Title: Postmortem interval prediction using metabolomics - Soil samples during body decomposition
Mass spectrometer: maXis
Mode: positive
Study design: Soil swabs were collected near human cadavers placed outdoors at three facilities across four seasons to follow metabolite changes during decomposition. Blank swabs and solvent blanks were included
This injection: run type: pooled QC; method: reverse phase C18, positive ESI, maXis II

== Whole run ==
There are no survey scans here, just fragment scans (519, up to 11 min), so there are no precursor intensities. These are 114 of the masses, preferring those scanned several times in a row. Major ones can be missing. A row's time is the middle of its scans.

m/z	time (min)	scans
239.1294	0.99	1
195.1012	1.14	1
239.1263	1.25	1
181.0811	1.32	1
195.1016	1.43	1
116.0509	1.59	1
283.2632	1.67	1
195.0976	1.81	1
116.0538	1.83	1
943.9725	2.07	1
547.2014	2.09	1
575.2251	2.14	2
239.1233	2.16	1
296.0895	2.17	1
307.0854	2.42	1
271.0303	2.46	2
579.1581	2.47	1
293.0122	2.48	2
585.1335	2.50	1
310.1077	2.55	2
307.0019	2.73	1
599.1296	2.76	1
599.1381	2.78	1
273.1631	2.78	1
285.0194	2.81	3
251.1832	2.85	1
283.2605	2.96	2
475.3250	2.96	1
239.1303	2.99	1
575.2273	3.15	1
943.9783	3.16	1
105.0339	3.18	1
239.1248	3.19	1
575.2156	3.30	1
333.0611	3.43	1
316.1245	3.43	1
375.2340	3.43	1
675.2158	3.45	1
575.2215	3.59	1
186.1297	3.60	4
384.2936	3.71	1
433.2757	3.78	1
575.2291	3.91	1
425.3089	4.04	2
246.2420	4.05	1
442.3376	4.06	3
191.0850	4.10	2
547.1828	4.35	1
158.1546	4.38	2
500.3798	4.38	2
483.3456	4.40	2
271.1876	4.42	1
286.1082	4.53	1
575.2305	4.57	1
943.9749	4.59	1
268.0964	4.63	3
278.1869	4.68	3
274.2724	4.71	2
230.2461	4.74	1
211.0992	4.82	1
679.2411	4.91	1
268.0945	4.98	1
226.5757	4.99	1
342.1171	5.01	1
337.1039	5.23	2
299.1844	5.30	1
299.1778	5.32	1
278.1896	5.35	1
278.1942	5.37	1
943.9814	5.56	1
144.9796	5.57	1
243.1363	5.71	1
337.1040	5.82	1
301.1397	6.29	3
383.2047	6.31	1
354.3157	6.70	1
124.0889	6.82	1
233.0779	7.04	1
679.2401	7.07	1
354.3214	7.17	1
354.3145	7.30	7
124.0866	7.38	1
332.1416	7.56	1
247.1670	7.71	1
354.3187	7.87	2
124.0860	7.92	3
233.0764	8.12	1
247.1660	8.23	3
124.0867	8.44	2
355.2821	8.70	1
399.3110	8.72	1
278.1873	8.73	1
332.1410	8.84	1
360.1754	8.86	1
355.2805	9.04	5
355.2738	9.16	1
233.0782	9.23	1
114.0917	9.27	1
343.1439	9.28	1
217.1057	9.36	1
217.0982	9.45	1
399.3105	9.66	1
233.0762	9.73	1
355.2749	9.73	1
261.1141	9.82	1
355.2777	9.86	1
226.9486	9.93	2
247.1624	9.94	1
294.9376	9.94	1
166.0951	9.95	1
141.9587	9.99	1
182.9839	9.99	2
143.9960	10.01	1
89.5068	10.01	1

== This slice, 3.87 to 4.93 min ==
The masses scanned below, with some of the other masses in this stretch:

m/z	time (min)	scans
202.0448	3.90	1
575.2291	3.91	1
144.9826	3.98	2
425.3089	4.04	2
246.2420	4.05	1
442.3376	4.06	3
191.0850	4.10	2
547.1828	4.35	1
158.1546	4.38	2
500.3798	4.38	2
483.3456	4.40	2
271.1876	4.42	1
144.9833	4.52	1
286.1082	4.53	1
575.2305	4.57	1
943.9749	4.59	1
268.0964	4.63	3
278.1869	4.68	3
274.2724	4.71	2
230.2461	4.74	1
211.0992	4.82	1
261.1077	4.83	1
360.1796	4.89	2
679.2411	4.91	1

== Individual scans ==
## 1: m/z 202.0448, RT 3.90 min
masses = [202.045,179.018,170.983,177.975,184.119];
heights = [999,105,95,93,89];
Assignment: Tentative composition C9H9NNaO3+. This ion alone may not settle the call.

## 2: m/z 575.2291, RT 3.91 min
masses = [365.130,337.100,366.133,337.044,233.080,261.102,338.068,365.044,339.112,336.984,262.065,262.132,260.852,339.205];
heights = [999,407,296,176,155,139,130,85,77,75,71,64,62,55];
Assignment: Tentative composition C31H36NaO9+. A better scan would help confirm this. Some main peaks are unassigned, so the spectrum may be mixed.

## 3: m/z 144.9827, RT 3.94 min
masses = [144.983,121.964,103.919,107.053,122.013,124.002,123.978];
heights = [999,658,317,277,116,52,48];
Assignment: Tentative composition C5H2N2NaS+.

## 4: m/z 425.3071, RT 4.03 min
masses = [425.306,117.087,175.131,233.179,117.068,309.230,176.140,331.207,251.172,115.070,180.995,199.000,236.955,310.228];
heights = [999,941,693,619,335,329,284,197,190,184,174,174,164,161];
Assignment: Tentative composition C21H45O8+. A better scan would help confirm this. Some main peaks are unassigned, so the spectrum may be mixed.

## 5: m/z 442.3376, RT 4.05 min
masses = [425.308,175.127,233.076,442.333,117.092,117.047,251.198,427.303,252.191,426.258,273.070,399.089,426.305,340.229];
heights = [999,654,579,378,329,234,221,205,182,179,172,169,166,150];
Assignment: Tentative composition C21H48NO8+. This ion alone may not settle the call. Some main peaks are unassigned, so the spectrum may be mixed.

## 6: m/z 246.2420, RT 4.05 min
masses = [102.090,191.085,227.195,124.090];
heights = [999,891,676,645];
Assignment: Tentative composition C14H32NO2+.

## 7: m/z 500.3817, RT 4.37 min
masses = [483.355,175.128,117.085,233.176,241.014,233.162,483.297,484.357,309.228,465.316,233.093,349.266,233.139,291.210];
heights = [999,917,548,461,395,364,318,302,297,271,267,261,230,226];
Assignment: Ion formula C24H54NO9+; adduct and structure open. A better scan would help confirm this.

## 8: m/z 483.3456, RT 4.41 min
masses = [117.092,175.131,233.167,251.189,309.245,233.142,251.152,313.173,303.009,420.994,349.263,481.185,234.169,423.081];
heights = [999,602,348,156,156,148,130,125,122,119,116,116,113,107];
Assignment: Tentative composition C24H51O9+. A better scan would help confirm this. Some main peaks are unassigned, so the spectrum may be mixed.

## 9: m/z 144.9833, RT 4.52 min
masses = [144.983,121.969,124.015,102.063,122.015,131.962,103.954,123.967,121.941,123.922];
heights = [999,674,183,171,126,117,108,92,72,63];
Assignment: Tentative composition C5H2N2NaS+. A better scan would help confirm this. Some main peaks are unassigned, so the spectrum may be mixed.

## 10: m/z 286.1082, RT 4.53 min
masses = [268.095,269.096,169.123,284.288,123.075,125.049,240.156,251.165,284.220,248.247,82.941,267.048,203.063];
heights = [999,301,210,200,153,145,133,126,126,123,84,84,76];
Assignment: [M+H]+ of C16H15NO4; best candidate, uncertain: Coumarin 343, O=C(O)c1cc2cc3c4c(c2oc1=O)CCCN4CCC3. Some main peaks are unassigned, so the spectrum may be mixed.

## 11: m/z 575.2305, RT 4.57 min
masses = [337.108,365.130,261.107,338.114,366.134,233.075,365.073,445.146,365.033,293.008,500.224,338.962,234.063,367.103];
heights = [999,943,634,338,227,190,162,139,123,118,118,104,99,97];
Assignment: Tentative composition C31H36NaO9+. A better scan would help confirm this.
Fragment ions:
- 261.107: C13H18NaO4+

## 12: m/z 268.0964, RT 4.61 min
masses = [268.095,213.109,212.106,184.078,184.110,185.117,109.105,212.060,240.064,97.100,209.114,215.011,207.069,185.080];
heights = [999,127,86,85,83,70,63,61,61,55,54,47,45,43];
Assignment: Ion formula C16H14NO3+; adduct and structure open. A better scan would help confirm this.

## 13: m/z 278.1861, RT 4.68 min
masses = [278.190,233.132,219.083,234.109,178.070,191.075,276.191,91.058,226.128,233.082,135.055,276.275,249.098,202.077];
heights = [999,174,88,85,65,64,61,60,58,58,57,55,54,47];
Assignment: Tentative composition C20H24N+. A better scan would help confirm this.

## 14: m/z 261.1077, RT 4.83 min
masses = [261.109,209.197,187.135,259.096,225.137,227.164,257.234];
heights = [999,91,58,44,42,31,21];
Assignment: Tentative composition C13H18NaO4+. This ion alone may not settle the call.

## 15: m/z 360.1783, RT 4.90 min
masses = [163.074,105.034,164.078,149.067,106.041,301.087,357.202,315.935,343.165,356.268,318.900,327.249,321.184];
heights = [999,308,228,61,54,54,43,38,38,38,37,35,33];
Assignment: Likely Di(propylene glycol) dibenzoate, CC(COCC(C)OC(=O)c1ccccc1)OC(=O)c1ccccc1 or a close isomer (C20H22O5, [M+NH4]+). Likely class: Benzene and substituted derivatives. A better scan would help confirm this.
Ranked candidates for C20H22O5 [M+NH4]+:
- Di(propylene glycol) dibenzoate, CC(COCC(C)OC(=O)c1ccccc1)OC(=O)c1ccccc1 (46%)
- 2-(2-benzoyloxypropoxy)propyl benzoate, CC(COC(=O)c1ccccc1)OCC(C)OC(=O)c1ccccc1 (19%)
- 2-(1-benzoyloxypropan-2-yloxy)propyl benzoate, CC(COC(=O)c1ccccc1)OC(C)COC(=O)c1ccccc1 (9%)
- 3-(3-benzoyloxypropoxy)propyl benzoate, O=C(OCCCOCCCOC(=O)c1ccccc1)c1ccccc1 (8%)
- something else (18%)
Fragment ions:
- 163.074: C10H11O2+
- 105.034: C7H5O+

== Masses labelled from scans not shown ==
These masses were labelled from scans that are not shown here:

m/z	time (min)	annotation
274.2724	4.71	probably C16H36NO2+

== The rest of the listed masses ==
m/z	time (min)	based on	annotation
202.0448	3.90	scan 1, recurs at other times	tentatively C9H9NNaO3+ (perhaps background, or a peak's tail)
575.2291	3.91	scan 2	tentatively C31H36NaO9+ (the spectrum may be mixed)
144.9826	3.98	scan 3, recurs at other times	tentatively C5H2N2NaS+ (perhaps background, or a peak's tail)
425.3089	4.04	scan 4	tentatively C21H45O8+ (the spectrum may be mixed)
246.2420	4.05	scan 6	tentatively C14H32NO2+
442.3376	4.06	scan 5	tentatively C21H48NO8+ (the spectrum may be mixed)
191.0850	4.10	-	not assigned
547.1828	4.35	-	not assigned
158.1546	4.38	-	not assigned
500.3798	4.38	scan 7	probably C24H54NO9+
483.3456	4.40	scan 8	tentatively C24H51O9+ (the spectrum may be mixed)
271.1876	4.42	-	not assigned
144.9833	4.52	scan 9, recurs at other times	tentatively C5H2N2NaS+ (the spectrum may be mixed) (perhaps background, or a peak's tail)
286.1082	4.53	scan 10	tentatively Coumarin 343, C16H15NO4 [M+H]+ (the spectrum may be mixed), usually a lab contaminant
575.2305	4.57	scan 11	tentatively C31H36NaO9+
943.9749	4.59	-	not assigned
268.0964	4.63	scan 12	probably C16H14NO3+
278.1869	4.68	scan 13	tentatively C20H24N+
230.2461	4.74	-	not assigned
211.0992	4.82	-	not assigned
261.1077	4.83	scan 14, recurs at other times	tentatively C13H18NaO4+ (perhaps background, or a peak's tail)
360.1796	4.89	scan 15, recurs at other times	likely Di(propylene glycol) dibenzoate or an isomer, C20H22O5 [M+NH4]+, usually a lab contaminant (perhaps background, or a peak's tail)
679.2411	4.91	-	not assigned